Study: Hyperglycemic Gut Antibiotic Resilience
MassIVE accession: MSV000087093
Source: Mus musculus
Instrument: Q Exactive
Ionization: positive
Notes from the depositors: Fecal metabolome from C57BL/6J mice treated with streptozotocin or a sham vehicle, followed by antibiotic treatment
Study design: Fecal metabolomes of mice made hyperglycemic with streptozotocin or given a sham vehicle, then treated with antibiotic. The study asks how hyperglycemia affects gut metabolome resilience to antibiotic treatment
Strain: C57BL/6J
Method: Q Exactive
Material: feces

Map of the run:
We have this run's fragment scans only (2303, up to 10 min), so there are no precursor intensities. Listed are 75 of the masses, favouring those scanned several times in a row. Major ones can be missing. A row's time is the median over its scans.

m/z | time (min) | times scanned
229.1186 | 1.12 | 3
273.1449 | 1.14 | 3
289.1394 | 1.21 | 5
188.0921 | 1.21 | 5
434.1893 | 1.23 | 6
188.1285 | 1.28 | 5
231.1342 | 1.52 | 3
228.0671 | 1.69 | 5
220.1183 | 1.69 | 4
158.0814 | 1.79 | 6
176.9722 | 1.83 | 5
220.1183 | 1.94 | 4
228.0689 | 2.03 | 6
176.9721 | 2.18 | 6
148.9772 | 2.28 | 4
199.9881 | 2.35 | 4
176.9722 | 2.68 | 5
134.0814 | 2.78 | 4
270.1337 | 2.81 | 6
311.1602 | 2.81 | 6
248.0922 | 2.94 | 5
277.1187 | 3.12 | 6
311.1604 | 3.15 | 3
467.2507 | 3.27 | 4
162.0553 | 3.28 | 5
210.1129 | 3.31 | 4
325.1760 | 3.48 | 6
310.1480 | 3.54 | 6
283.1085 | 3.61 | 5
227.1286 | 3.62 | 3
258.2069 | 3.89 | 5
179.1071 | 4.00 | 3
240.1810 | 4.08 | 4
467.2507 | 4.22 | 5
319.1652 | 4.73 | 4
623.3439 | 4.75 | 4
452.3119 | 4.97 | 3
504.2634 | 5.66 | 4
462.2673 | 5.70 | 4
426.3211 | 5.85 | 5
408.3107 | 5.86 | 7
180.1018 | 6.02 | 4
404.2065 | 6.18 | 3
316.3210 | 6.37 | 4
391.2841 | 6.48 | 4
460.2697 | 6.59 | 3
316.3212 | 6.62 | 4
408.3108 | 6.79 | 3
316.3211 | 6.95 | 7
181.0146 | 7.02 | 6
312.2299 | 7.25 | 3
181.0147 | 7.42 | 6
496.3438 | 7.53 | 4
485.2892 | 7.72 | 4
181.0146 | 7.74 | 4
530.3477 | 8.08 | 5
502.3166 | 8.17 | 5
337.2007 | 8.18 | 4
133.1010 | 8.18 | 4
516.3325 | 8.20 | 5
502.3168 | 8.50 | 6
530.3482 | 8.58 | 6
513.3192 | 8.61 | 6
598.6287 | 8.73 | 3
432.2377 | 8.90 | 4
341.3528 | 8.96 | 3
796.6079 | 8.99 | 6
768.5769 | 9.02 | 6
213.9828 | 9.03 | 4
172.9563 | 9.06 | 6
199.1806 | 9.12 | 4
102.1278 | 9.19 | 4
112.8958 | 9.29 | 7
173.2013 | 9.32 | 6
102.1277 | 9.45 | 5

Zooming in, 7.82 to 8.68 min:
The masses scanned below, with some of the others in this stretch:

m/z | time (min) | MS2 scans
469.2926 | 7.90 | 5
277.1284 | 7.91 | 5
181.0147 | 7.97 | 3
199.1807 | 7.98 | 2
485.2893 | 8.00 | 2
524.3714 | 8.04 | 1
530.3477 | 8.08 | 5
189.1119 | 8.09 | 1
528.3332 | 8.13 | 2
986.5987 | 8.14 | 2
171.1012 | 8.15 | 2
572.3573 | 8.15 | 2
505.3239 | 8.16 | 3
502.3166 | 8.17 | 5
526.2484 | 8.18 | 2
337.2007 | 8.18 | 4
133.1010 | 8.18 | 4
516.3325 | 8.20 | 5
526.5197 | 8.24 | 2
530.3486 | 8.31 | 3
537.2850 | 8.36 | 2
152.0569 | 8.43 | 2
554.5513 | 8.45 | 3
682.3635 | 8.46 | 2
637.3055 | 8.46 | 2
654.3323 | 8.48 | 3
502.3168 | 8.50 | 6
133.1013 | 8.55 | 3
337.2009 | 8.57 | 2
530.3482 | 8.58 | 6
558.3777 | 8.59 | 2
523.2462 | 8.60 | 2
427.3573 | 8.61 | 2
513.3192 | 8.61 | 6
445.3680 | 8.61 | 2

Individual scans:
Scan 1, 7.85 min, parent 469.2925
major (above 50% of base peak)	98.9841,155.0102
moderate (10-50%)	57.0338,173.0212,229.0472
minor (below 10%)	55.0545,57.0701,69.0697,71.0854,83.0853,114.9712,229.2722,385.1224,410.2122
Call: Lipid LPG O-16:1 (C22H45O8P, [M+H]+); chains and positions are not fixed. Estimated probability 0.92.
Peak formulas, by exact mass:
  m/z 229.0472 C6H14O7P+
  m/z 173.0212 C3H10O6P+
  m/z 155.0102 C3H8O5P+
  m/z 98.9841 H4O4P+
  m/z 83.0853 C6H11+
  m/z 71.0854 C5H11+
  m/z 69.0697 C5H9+
  m/z 57.0701 C4H9+
  m/z 57.0338 C3H5O+
  m/z 55.0545 C4H7+

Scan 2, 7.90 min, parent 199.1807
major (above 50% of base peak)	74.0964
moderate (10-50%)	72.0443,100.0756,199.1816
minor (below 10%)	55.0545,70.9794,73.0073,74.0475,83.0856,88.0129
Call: Likely formula C11H22N2O ([M+H]+, ion C11H23N2O+). Estimated probability 0.95. Class: Organic carbonic acids and derivatives.
Ranked candidates for C11H22N2O [M+H]+:
  3-cyclohexyl-1,1-diethylurea, CCN(CC)C(=O)NC1CCCCC1, p=20%
  other, p=80%
Peak formulas, by exact mass:
  m/z 199.1816 precursor
  m/z 100.0756 C5H10NO+ loss of C6H13N
  m/z 83.0856 C6H11+
  m/z 74.0964 C4H12N+
  m/z 72.0443 C3H6NO+
  m/z 55.0545 C4H7+

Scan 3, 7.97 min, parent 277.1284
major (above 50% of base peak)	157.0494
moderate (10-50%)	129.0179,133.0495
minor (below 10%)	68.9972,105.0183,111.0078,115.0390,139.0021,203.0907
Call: [M+H]+ of Triethyl citrate (C12H20O7); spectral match. CCOC(=O)CC(O)(CC(=O)OCC)C(=O)OCC Regioisomers cannot be ruled out by MS2. Belongs to Organic acids and derivatives / Carboxylic acids and derivatives.
Peak formulas, by exact mass:
  m/z 203.0907 C9H15O5+ loss of C3H6O2
  m/z 157.0494 C7H9O4+
  m/z 133.0495 C5H9O4+
  m/z 129.0179 C5H5O4+
  m/z 115.0390 C5H7O3+
  m/z 111.0078 C5H3O3+
  m/z 105.0183 C3H5O4+
  m/z 68.9972 C3HO2+

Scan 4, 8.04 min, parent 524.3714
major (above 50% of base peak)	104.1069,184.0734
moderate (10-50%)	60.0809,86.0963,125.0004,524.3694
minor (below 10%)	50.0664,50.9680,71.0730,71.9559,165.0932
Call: lysophosphatidylcholine; LPC 18:0; C26H54NO7P; [M+H]+. The spectrum gives chain length, not branching or attachment site.
Peak formulas, by exact mass:
  m/z 524.3694 precursor
  m/z 184.0734 C5H15NO4P+
  m/z 125.0004 C2H6O4P+
  m/z 104.1069 C5H14NO+
  m/z 86.0963 C5H12N+
  m/z 60.0809 C3H10N+

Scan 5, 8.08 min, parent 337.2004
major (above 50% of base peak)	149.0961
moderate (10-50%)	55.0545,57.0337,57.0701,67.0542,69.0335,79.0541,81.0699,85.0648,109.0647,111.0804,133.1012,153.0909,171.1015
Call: Likely formula C19H28O5 ([M+H]+, ion C19H29O5+). Estimated probability 0.93.
Peak formulas, by exact mass:
  m/z 171.1015 C9H15O3+
  m/z 153.0909 C9H13O2+
  m/z 149.0961 C10H13O+
  m/z 133.1012 C10H13+
  m/z 111.0804 C7H11O+
  m/z 109.0647 C7H9O+
  m/z 85.0648 C5H9O+
  m/z 81.0699 C6H9+
  m/z 79.0541 C6H7+
  m/z 69.0335 C4H5O+
  m/z 67.0542 C5H7+
  m/z 57.0701 C4H9+
  m/z 57.0337 C3H5O+
  m/z 55.0545 C4H7+

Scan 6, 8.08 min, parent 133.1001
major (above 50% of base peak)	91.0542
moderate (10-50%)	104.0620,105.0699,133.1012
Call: Ion formula C10H13+; adduct and structure open. Estimated probability 0.92.
Peak formulas, by exact mass:
  m/z 133.1012 precursor
  m/z 105.0699 C8H9+ loss of C2H4
  m/z 104.0620 C8H8+•
  m/z 91.0542 C7H7+ loss of C3H6

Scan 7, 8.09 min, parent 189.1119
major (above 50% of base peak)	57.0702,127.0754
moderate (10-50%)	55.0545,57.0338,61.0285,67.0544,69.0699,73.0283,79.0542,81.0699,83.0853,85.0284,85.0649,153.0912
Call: Ion formula C9H17O4+; adduct and structure open. Estimated probability 0.99.
Peak formulas, by exact mass:
  m/z 153.0912 C9H13O2+ loss of 2 H2O
  m/z 127.0754 C7H11O2+ loss of C2H6O2
  m/z 85.0649 C5H9O+
  m/z 85.0284 C4H5O2+
  m/z 83.0853 C6H11+
  m/z 81.0699 C6H9+
  m/z 79.0542 C6H7+
  m/z 73.0283 C3H5O2+
  m/z 69.0699 C5H9+
  m/z 67.0544 C5H7+
  m/z 61.0285 C2H5O2+
  m/z 57.0702 C4H9+
  m/z 57.0338 C3H5O+
  m/z 55.0545 C4H7+

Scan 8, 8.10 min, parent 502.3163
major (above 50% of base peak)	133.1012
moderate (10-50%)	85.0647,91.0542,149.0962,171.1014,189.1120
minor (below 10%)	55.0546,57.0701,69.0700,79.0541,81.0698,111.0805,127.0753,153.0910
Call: C29H40O6, [M+NH4]+: CCCc1ccc(C2OC(C(O)CO)C3OC(c4ccc(CCC)cc4)OC(CCC)C3O2)cc1 or an isomer (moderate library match). Class: Benzene and substituted derivatives.
Peak formulas, by exact mass:
  m/z 189.1120 C9H17O4+
  m/z 171.1014 C9H15O3+
  m/z 153.0910 C9H13O2+
  m/z 149.0962 C10H13O+
  m/z 133.1012 C10H13+
  m/z 91.0542 C7H7+
  m/z 85.0647 C5H9O+
  m/z 79.0541 C6H7+

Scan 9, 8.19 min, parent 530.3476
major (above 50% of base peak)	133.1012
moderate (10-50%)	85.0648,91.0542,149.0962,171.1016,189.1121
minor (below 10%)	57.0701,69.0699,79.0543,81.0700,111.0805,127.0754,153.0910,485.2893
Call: Likely formula C31H44O6 ([M+NH4]+, ion C31H48NO6+). Estimated probability 0.90. Class: Benzene and substituted derivatives.
Peak formulas, by exact mass:
  m/z 485.2893 C29H41O6+ loss of C2H7N
  m/z 189.1121 C9H17O4+
  m/z 171.1016 C9H15O3+
  m/z 153.0910 C9H13O2+
  m/z 149.0962 C10H13O+
  m/z 133.1012 C10H13+
  m/z 127.0754 C7H11O2+
  m/z 111.0805 C7H11O+
  m/z 91.0542 C7H7+
  m/z 85.0648 C5H9O+
  m/z 81.0700 C6H9+
  m/z 79.0543 C6H7+
  m/z 69.0699 C5H9+
  m/z 57.0701 C4H9+

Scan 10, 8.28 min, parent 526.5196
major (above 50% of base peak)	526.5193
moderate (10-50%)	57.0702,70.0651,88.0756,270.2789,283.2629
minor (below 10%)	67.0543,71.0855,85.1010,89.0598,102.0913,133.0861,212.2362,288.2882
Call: Ion formula C33H68NO3+; adduct and structure open. Estimated probability 0.98.
Peak formulas, by exact mass:
  m/z 526.5193 precursor
  m/z 288.2882 C17H38NO2+
  m/z 283.2629 C18H35O2+
  m/z 270.2789 C17H36NO+
  m/z 212.2362 C14H30N+
  m/z 85.1010 C6H13+
  m/z 71.0855 C5H11+
  m/z 67.0543 C5H7+
  m/z 57.0702 C4H9+

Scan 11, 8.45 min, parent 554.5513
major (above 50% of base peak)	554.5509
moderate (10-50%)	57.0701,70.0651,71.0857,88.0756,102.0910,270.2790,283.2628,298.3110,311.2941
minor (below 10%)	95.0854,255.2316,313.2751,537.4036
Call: Ion formula C35H72NO3+; adduct and structure open. Estimated probability 0.99.
Peak formulas, by exact mass:
  m/z 554.5509 precursor
  m/z 313.2751 C19H37O3+
  m/z 311.2941 C20H39O2+
  m/z 298.3110 C19H40NO+
  m/z 283.2628 C18H35O2+
  m/z 270.2790 C17H36NO+
  m/z 255.2316 C16H31O2+
  m/z 95.0854 C7H11+
  m/z 71.0857 C5H11+
  m/z 57.0701 C4H9+

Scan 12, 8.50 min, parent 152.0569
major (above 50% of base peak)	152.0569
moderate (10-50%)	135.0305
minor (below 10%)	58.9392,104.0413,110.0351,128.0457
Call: Ion formula C5H6N5O+; adduct and structure open. Estimated probability 1.00.
Peak formulas, by exact mass:
  m/z 152.0569 precursor
  m/z 135.0305 C5H3N4O+ loss of NH3
  m/z 110.0351 C4H4N3O+ loss of CH2N2

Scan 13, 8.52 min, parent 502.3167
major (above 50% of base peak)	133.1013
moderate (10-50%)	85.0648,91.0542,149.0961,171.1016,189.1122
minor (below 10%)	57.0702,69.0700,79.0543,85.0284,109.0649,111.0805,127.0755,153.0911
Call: [M+NH4]+ of C29H40O6; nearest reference CCCc1ccc(C2OC(C(O)CO)C3OC(c4ccc(CCC)cc4)OC(CCC)C3O2)cc1, or a close isomer. Class: Benzenoids > Benzene and substituted derivatives.
Peak formulas, by exact mass:
  m/z 189.1122 C9H17O4+
  m/z 171.1016 C9H15O3+
  m/z 153.0911 C9H13O2+
  m/z 149.0961 C10H13O+
  m/z 133.1013 C10H13+
  m/z 109.0649 C7H9O+
  m/z 91.0542 C7H7+
  m/z 85.0648 C5H9O+
  m/z 79.0543 C6H7+

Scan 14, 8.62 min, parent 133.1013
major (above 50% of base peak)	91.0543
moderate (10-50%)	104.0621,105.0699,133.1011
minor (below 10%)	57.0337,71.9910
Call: Ion formula C10H13+; adduct and structure open. Possibly formed in the source. Estimated probability 0.99.
Peak formulas, by exact mass:
  m/z 133.1011 precursor
  m/z 105.0699 C8H9+ loss of C2H4
  m/z 104.0621 C8H8+•
  m/z 91.0543 C7H7+ loss of C3H6

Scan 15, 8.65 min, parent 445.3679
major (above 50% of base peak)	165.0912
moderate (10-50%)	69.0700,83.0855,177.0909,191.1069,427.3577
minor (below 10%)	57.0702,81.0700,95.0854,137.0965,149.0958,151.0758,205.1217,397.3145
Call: Ion formula C29H49O3+; adduct and structure open. Estimated probability 1.00. Class: Prenol lipids.
Peak formulas, by exact mass:
  m/z 427.3577 C29H47O2+ loss of H2O
  m/z 205.1217 C13H17O2+
  m/z 191.1069 C12H15O2+
  m/z 177.0909 C11H13O2+
  m/z 165.0912 C10H13O2+
  m/z 151.0758 C9H11O2+
  m/z 149.0958 C10H13O+
  m/z 137.0965 C9H13O+
  m/z 95.0854 C7H11+
  m/z 83.0855 C6H11+
  m/z 81.0700 C6H9+
  m/z 69.0700 C5H9+
  m/z 57.0702 C4H9+

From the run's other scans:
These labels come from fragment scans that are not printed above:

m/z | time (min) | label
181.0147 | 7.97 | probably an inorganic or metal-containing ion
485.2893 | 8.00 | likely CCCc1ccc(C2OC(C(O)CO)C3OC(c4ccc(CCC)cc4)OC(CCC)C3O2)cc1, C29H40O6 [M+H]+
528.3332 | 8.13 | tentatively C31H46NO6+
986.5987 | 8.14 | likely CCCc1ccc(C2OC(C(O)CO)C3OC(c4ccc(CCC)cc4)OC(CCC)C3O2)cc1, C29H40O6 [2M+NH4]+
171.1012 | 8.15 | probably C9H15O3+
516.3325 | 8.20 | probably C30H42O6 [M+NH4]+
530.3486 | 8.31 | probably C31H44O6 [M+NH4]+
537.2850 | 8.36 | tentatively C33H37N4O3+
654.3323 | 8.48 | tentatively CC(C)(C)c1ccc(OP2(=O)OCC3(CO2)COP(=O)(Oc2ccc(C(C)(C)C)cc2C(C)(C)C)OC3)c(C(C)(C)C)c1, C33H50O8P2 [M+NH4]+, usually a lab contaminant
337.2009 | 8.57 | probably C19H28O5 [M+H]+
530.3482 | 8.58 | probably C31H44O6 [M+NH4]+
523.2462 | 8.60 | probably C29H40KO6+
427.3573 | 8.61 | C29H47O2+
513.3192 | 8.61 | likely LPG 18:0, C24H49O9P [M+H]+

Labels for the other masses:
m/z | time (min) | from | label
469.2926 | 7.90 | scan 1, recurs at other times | LPG O-16:1, C22H45O8P [M+H]+ (perhaps background, or a peak's tail)
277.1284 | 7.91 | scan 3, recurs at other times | putatively Triethyl citrate, C12H20O7 [M+H]+, usually a lab contaminant (perhaps background, or a peak's tail)
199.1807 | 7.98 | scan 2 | probably C11H22N2O [M+H]+
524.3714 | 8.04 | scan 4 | LPC 18:0, C26H54NO7P [M+H]+
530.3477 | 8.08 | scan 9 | probably C31H44O6 [M+NH4]+
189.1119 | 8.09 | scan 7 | C9H17O4+
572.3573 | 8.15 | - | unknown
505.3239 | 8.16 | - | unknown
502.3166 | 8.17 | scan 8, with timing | probably [M+NH4]+ of the molecule that gives 986.5987 (C29H40O6)
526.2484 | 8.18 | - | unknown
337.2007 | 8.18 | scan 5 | probably C19H28O5 [M+H]+
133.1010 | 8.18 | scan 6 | C10H13+
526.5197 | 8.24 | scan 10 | C33H68NO3+
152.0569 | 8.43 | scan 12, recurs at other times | C5H6N5O+ (perhaps background, or a peak's tail)
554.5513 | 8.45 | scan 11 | C35H72NO3+
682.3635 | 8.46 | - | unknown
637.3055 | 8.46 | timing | probably [M+H]+ of the molecule that gives 654.3323 (C33H50O8P2), usually a lab contaminant
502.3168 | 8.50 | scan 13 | tentatively CCCc1ccc(C2OC(C(O)CO)C3OC(c4ccc(CCC)cc4)OC(CCC)C3O2)cc1 or an isomer, C29H40O6 [M+NH4]+
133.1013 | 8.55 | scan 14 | C10H13+
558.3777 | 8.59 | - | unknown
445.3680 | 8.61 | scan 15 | C29H49O3+

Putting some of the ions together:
- At 8.14 min, 2 masses probably come from one molecule, likely CCCc1ccc(C2OC(C(O)CO)C3OC(c4ccc(CCC)cc4)OC(CCC)C3O2)cc1 (C29H40O6): 986.5987 [2M+NH4]+ and 502.3166 [M+NH4]+.
- At 8.48 min, 2 masses probably come from one molecule, tentatively CC(C)(C)c1ccc(OP2(=O)OCC3(CO2)COP(=O)(Oc2ccc(C(C)(C)C)cc2C(C)(C)C)OC3)c(C(C)(C)C)c1 (C33H50O8P2), usually a lab contaminant: 654.3323 [M+NH4]+ and 637.3055 [M+H]+.